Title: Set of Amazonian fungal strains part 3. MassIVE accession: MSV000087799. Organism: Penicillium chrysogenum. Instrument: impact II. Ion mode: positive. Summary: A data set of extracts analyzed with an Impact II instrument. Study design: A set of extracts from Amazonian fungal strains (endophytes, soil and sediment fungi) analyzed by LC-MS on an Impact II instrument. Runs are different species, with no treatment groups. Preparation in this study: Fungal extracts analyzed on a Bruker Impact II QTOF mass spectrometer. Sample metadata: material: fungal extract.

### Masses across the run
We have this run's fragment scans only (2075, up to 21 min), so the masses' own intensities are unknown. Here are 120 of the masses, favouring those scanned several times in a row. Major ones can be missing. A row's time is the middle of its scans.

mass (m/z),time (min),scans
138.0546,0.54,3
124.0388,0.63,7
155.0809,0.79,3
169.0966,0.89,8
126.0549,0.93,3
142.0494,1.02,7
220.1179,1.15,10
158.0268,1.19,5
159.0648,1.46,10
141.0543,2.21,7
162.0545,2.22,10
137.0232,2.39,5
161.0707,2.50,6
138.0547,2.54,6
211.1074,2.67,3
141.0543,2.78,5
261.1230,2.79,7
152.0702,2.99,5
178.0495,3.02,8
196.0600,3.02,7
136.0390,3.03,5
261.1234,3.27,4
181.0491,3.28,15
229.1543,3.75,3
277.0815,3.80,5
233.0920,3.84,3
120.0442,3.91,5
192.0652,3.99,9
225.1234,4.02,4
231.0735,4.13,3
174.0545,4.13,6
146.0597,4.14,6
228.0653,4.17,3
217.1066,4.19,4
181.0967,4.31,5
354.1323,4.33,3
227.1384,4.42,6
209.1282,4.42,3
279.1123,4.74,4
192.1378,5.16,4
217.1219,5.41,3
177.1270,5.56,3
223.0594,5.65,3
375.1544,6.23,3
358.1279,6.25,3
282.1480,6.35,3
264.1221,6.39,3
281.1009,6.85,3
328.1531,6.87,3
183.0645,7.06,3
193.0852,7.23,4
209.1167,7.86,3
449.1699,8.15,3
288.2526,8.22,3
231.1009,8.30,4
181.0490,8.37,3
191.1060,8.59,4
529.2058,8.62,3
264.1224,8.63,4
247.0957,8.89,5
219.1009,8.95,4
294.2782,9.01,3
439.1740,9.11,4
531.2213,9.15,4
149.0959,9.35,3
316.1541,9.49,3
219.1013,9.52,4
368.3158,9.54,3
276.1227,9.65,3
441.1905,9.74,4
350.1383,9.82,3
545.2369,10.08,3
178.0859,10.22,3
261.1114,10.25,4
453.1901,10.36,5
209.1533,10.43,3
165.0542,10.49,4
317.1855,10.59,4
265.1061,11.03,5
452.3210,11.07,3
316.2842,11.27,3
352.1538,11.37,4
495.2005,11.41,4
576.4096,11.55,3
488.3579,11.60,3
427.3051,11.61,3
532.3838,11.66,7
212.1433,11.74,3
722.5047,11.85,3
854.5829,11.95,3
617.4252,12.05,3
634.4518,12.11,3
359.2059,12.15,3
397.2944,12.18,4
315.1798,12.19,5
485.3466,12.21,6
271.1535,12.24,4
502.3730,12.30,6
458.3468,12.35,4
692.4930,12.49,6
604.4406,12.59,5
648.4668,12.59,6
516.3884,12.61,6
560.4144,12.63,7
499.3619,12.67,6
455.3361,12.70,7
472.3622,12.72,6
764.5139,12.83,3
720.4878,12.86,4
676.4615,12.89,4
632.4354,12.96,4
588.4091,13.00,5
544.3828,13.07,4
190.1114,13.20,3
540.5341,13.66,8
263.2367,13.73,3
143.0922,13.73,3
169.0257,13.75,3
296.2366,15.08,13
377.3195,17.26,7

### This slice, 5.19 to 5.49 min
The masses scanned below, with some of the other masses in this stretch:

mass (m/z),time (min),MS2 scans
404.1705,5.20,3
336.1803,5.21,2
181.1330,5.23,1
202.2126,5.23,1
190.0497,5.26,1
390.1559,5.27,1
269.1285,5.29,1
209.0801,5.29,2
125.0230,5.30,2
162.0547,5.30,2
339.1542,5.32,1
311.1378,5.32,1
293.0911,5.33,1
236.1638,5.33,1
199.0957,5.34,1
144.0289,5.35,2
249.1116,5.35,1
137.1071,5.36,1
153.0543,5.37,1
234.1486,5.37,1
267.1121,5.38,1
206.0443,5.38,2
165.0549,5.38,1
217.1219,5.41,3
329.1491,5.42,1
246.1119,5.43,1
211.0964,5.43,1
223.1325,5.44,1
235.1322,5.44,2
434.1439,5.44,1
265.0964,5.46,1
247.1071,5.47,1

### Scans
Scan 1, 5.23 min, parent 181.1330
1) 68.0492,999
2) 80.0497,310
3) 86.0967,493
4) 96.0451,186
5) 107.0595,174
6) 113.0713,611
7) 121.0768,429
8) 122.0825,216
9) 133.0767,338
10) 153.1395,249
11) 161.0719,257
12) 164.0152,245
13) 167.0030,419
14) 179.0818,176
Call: Peaks explained: 113.0713 C5H9N2O+, 86.0967 C5H12N+, 68.0492 C4H6N+. Ion C10H17N2O+, likely [M+H]+ of C10H16N2O; structure open. (p = 0.83)

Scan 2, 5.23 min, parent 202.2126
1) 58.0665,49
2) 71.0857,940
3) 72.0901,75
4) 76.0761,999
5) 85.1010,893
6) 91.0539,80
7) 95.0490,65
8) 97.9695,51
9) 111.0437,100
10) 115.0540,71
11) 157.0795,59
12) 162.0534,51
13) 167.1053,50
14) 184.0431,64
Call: Unassigned.

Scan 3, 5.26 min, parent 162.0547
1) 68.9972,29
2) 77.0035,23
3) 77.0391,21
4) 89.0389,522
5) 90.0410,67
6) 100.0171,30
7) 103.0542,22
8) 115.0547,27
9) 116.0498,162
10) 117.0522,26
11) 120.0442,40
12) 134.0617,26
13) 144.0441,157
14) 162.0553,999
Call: Fragment formulas: 144.0441 C9H6NO+, 116.0498 C8H6N+, 89.0389 C7H5+. Tentatively 2,4-Quinolinediol, Oc1cc(O)c2ccccc2n1 or a related isomer (C9H7NO2, [M+H]+). (p = 0.64). Likely class: Quinolines and derivatives.
Ranked candidates for C9H7NO2 [M+H]+: 2,4-Quinolinediol, Oc1cc(O)c2ccccc2n1 (30%); 2,8-Quinolinediol, O=c1ccc2cccc(O)c2[nH]1 (4%); not listed (66%)

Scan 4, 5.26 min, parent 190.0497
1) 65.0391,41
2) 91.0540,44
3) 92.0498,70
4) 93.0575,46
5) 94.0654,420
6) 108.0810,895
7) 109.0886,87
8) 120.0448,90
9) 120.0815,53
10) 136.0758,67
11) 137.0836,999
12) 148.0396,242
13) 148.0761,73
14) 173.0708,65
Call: Losses from the precursor: C2H2O to 148.0396. By mass alone: 94.0654 C6H8N+, 92.0498 C6H6N+.

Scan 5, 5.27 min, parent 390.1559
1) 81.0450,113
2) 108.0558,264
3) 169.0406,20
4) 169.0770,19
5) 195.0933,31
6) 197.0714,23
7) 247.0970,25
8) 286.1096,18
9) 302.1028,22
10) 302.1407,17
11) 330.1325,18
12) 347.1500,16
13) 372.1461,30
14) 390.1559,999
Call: Formula candidates: C18H21FN5O4+, score 0.21. Losses from the precursor: H2O to 372.1461. By mass alone: 81.0450 C4H5N2+.

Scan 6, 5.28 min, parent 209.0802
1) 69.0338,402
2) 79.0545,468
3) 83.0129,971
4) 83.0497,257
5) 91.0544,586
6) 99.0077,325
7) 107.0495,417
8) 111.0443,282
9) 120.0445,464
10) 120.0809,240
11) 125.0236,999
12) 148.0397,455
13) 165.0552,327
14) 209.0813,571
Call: By mass alone: 125.0236 C6H5O3+, 107.0495 C7H7O+, 91.0544 C7H7+, 83.0129 C4H3O2+, 79.0545 C6H7+. Often a marker: 91.0544 (benzyl or tropylium); isomers are possible.

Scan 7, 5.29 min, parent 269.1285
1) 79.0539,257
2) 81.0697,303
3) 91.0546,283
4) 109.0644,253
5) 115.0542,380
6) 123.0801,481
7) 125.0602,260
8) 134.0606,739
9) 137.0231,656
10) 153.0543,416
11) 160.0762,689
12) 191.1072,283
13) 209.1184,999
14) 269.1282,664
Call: By mass alone: 125.0602 C7H9O2+, 115.0542 C9H7+, 91.0546 C7H7+, 81.0697 C6H9+, 79.0539 C6H7+. Often a marker: 91.0546 (benzyl or tropylium); isomers are possible.

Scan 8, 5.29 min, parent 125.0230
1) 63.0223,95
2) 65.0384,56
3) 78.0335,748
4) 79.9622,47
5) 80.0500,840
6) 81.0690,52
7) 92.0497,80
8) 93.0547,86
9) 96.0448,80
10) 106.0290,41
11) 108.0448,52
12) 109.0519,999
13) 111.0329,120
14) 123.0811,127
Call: Tentative composition C6H5O3+. May be an in-source fragment. Some main peaks are unassigned, so the spectrum may be mixed.

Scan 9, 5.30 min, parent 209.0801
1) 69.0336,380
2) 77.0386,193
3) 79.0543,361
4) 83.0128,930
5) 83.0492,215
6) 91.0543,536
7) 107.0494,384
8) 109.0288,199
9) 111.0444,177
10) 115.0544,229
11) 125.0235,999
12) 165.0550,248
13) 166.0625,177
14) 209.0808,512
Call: Peaks explained: 125.0235 C6H5O3+, 107.0494 C7H7O+, 91.0543 C7H7+, 83.0128 C4H3O2+, 79.0543 C6H7+, 69.0336 C4H5O+. The ion is C11H13O4+. (p = 0.92)

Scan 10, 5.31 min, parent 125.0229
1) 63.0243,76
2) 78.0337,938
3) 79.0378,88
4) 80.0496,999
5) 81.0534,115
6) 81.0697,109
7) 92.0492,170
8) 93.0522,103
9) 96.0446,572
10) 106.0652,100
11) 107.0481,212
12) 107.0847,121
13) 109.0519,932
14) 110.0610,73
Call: Tentative composition C6H5O3+. May be an in-source fragment. Some main peaks are unassigned, so the spectrum may be mixed.

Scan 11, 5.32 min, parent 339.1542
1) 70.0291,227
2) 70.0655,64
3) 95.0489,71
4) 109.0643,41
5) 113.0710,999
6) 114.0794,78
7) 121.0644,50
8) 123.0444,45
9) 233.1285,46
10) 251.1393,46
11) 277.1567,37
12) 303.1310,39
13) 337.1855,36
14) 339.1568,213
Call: Formula candidates: C16H23N2O6+, score 0.85. If right, neutral C16H22N2O6, [M+H]+. By mass alone: 113.0710 C5H9N2O+, 70.0655 C4H8N+, 70.0291 C3H4NO+.

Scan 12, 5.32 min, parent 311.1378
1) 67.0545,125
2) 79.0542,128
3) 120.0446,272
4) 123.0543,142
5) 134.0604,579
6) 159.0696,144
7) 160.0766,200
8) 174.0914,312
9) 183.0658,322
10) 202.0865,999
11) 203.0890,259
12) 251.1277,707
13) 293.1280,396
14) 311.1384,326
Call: Fragment formulas: 293.1280 C18H17N2O2+, 202.0865 C12H12NO2+, 174.0914 C11H12NO+, 134.0604 C8H8NO+. Ion C18H19N2O3+, likely [M+H]+ of C18H18N2O3; structure open. (p = 0.83)

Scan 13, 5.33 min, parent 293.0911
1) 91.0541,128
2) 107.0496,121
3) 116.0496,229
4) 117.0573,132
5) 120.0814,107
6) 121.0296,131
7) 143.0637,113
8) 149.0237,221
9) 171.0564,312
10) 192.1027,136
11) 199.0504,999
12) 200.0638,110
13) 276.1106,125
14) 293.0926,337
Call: Assigned ions: 199.0504 C11H7N2O2+, 171.0564 C10H7N2O+, 149.0237 C8H5O3+, 116.0496 C8H6N+, 107.0496 C7H7O+, 91.0541 C7H7+. Tentative composition C17H13N2O3+. (p = 0.61).
Ranked candidates for C17H12N2O3 [M+H]+: botrillazine b, O=C(c1ccc(O)cc1)c1cncc(-c2ccc(O)cc2)n1 (31%); not listed (69%)

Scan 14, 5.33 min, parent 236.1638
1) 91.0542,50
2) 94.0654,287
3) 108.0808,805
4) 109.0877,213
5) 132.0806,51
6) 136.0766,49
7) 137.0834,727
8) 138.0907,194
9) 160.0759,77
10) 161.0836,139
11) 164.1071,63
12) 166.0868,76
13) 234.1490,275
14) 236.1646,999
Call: Peaks explained: 166.0868 C9H12NO2+, 164.1071 C10H14NO+, 138.0907 C8H12NO+, 132.0806 C9H10N+, 108.0808 C7H10N+, 94.0654 C6H8N+. Ion C14H22NO2+, likely [M+H]+ of C14H21NO2; structure open. (p = 0.92)

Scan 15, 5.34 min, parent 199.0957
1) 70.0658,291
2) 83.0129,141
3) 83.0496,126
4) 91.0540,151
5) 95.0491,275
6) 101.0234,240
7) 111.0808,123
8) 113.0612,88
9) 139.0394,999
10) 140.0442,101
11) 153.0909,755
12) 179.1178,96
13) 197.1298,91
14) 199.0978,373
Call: Losses from the precursor: CH2O2 to 153.0909. By mass alone: 139.0394 C7H7O3+, 101.0234 C4H5O3+, 91.0540 C7H7+, 83.0129 C4H3O2+, 70.0658 C4H8N+. Often a marker: 91.0540 (benzyl or tropylium), 70.0658 (proline immonium); isomers are possible.

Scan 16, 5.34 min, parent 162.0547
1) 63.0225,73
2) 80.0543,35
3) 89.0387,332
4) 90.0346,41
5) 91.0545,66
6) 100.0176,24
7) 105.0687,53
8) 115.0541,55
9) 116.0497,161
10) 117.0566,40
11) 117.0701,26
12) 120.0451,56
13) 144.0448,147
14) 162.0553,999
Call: Fragment formulas: 144.0448 C9H6NO+, 116.0497 C8H6N+, 89.0387 C7H5+. Ion C9H8NO2+, likely [M+H]+ of C9H7NO2; structure open. (p = 0.85).
Ranked candidates for C9H7NO2 [M+H]+: 2,4-Quinolinediol, Oc1cc(O)c2ccccc2n1 (27%); 2,8-Quinolinediol, O=c1ccc2cccc(O)c2[nH]1 (3%); not listed (70%)

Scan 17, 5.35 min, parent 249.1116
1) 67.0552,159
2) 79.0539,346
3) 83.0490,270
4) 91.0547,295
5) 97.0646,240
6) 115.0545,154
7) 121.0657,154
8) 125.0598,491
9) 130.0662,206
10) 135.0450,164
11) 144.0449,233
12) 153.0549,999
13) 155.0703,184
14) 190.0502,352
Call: Fragments: 153.0549 C8H9O3+, 125.0598 C7H9O2+. Tentative composition C14H17O4+. (p = 0.90)

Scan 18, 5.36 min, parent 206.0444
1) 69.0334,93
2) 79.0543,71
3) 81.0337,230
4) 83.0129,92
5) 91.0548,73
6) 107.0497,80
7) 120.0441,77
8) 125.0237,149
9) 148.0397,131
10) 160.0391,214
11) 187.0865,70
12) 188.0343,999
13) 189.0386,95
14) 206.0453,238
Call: Fragment formulas: 188.0343 C10H6NO3+, 160.0391 C9H6NO2+, 148.0397 C8H6NO2+, 125.0237 C6H5O3+, 81.0337 C5H5O+, 69.0334 C4H5O+. Ion C10H8NO4+, likely [M+H]+ of C10H7NO4; structure open. (p = 0.98)

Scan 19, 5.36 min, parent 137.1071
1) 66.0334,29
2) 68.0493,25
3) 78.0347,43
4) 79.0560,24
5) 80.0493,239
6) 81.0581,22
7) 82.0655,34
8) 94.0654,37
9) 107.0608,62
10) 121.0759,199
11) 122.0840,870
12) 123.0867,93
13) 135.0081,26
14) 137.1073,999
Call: Assigned product ions: 121.0759 C7H9N2+, 107.0608 C6H7N2+, 80.0493 C5H6N+. Ion C8H13N2+, likely [M+H]+ of C8H12N2; structure open. (p = 0.96)

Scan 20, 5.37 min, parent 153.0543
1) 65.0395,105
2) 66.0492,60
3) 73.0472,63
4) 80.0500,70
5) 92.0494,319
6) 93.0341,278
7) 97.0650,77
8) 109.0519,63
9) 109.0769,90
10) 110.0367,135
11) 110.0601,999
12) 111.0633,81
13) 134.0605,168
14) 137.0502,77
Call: Assigned ions: 97.0650 C6H9O+, 93.0341 C6H5O+, 65.0395 C5H5+. The ion is C8H9O3+. Some main peaks are unassigned, so the spectrum may be mixed.

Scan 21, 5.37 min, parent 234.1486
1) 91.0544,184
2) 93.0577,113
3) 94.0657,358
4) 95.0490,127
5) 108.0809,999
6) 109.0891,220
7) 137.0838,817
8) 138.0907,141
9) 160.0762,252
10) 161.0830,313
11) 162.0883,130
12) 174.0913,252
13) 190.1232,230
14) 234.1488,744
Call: Assigned ions: 190.1232 C12H16NO+, 174.0913 C11H12NO+, 160.0762 C10H10NO+, 108.0809 C7H10N+, 94.0657 C6H8N+, 91.0544 C7H7+. The ion is C14H20NO2+. (p = 0.97)

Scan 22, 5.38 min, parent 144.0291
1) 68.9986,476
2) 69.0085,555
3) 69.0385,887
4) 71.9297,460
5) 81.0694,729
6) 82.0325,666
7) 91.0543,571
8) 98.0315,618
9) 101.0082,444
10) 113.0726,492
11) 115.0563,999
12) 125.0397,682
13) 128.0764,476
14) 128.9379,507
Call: Losses from the precursor: C2H5NO2 to 68.9986. By mass alone: 69.0085 C2HN2O+.

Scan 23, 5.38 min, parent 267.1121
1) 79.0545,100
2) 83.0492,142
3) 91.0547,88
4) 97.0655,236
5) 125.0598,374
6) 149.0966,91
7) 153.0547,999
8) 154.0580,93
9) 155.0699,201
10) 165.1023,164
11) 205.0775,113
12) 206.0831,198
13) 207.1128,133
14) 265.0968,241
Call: By mass alone: 149.0966 C10H13O+, 97.0655 C6H9O+, 91.0547 C7H7+, 79.0545 C6H7+.

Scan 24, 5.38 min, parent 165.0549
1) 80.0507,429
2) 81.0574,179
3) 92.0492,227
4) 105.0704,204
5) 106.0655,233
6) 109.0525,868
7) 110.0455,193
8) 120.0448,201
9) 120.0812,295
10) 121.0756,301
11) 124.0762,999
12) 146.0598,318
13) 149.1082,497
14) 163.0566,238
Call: By mass alone: 105.0704 C8H9+, 92.0492 C6H6N+.

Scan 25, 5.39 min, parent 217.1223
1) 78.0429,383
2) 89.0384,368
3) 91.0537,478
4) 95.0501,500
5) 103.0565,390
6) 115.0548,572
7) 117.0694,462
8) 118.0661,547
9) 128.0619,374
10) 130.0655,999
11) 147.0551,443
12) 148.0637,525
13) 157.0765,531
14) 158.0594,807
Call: The ion is C14H17O2+. This scan alone may not settle the call. Some main peaks are unassigned, so the spectrum may be mixed.

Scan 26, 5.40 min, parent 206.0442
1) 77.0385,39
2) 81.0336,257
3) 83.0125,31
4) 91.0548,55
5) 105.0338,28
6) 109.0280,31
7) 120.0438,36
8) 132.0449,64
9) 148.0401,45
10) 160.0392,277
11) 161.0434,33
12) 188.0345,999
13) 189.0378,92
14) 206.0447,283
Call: Assigned ions: 188.0345 C10H6NO3+, 160.0392 C9H6NO2+, 81.0336 C5H5O+. Ion C10H8NO4+, likely [M+H]+ of C10H7NO4; structure open. (p = 0.98)

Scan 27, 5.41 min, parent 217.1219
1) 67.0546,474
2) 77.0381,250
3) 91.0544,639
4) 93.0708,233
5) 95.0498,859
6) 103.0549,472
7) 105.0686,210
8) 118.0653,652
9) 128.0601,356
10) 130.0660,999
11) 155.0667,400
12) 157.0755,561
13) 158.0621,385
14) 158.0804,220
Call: Assigned ions: 103.0549 C8H7+, 95.0498 C6H7O+, 91.0544 C7H7+, 67.0546 C5H7+. Tentative composition C14H17O2+. Some main peaks are unassigned, so the spectrum may be mixed.

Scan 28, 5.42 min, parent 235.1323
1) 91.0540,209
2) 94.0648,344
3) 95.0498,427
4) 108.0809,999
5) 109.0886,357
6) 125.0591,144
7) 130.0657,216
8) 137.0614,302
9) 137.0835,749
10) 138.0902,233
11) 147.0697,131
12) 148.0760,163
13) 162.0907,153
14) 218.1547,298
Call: Tentative composition C14H19O3+. This ion alone may not settle the call. Some main peaks are unassigned, so the spectrum may be mixed.

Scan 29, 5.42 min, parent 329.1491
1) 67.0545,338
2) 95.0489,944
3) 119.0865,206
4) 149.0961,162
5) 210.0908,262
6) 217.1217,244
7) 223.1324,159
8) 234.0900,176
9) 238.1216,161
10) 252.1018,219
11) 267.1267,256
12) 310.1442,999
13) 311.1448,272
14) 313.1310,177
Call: By mass alone: 119.0865 C9H11+, 67.0545 C5H7+.

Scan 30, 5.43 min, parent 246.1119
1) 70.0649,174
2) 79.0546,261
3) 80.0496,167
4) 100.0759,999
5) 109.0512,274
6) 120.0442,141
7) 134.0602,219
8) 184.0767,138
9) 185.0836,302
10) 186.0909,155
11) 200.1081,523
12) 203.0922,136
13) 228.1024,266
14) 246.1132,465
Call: Assigned ions: 200.1081 C13H14NO+, 100.0759 C5H10NO+. The ion is C14H16NO3+. (p = 1.00)

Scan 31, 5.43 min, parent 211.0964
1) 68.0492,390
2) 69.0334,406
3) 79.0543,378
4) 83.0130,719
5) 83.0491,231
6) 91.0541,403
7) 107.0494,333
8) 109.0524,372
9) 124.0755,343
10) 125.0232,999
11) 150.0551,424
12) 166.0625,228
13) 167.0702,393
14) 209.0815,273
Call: Losses from the precursor: C5H8O4 to 79.0543. By mass alone: 107.0494 C7H7O+, 91.0541 C7H7+, 83.0130 C4H3O2+, 79.0543 C6H7+, 68.0492 C4H6N+. Often a marker: 91.0541 (benzyl or tropylium); isomers are possible.

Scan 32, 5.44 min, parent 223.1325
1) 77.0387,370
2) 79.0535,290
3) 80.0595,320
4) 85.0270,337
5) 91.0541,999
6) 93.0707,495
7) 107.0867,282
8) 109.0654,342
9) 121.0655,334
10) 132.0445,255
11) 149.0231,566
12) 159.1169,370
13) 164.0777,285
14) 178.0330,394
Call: Peaks explained: 93.0707 C7H9+, 91.0541 C7H7+. The ion is C13H19O3+.

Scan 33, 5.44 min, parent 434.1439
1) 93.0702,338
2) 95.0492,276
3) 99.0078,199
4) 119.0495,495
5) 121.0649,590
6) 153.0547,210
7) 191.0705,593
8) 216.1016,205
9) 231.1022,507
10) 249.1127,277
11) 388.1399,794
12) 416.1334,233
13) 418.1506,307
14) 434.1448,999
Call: Peaks explained: 388.1399 C20H22NO7+, 191.0705 C11H11O3+, 121.0649 C8H9O+. Tentative composition C21H24NO9+. (p = 0.88).
Ranked candidates for C21H23NO9 [M+H]+: Tolmetin glucuronide, Cc1ccc(C(=O)c2ccc(CC(=O)OC3OC(C(=O)O)C(O)C(O)C3O)n2C)cc1 (20%); not listed (80%)

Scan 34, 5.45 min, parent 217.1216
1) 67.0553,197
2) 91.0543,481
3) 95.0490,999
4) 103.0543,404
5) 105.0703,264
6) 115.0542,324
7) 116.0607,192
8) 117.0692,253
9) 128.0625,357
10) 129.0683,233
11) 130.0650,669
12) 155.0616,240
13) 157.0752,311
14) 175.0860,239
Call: Fragments: 95.0490 C6H7O+, 91.0543 C7H7+. The ion is C14H17O2+. (p = 0.96)

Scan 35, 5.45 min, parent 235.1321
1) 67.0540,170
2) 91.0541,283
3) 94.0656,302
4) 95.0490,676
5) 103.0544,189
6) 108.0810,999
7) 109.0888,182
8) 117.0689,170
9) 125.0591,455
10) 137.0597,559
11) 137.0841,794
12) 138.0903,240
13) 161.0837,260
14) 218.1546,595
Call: By mass alone: 103.0544 C8H7+, 91.0541 C7H7+, 67.0540 C5H7+. Often a marker: 91.0541 (benzyl or tropylium); isomers are possible.

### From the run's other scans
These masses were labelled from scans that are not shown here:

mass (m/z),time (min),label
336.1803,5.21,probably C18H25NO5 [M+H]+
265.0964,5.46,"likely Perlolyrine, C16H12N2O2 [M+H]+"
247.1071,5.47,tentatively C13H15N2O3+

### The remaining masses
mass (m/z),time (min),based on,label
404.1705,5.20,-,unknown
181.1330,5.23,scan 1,probably C10H16N2O [M+H]+
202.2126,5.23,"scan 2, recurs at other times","unknown (perhaps background, or a peak's tail)"
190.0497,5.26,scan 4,unknown
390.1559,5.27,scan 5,unknown
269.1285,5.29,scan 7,unknown
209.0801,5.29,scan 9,C11H13O4+
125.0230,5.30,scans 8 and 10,tentatively C6H5O3+ (the spectrum may be mixed)
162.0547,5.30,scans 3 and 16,"tentatively 2,4-Quinolinediol or an isomer, C9H7NO2 [M+H]+"
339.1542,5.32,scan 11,unknown
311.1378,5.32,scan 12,probably C18H18N2O3 [M+H]+
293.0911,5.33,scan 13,tentatively C17H13N2O3+
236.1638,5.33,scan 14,probably C14H21NO2 [M+H]+
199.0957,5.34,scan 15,unknown
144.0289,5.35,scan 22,unknown
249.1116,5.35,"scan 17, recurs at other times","tentatively C14H17O4+ (perhaps background, or a peak's tail)"
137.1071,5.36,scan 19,probably C8H12N2 [M+H]+
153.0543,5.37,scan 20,probably C8H9O3+ (the spectrum may be mixed)
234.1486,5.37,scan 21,C14H20NO2+
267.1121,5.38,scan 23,unknown
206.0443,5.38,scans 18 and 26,probably C10H7NO4 [M+H]+
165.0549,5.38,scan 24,unknown
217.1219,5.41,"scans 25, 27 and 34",probably C14H17O2+ (the spectrum may be mixed)
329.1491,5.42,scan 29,unknown
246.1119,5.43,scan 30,C14H16NO3+
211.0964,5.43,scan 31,unknown
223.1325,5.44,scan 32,probably C13H19O3+
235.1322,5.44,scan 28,tentatively C14H19O3+ (the spectrum may be mixed)
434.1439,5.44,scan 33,tentatively C21H24NO9+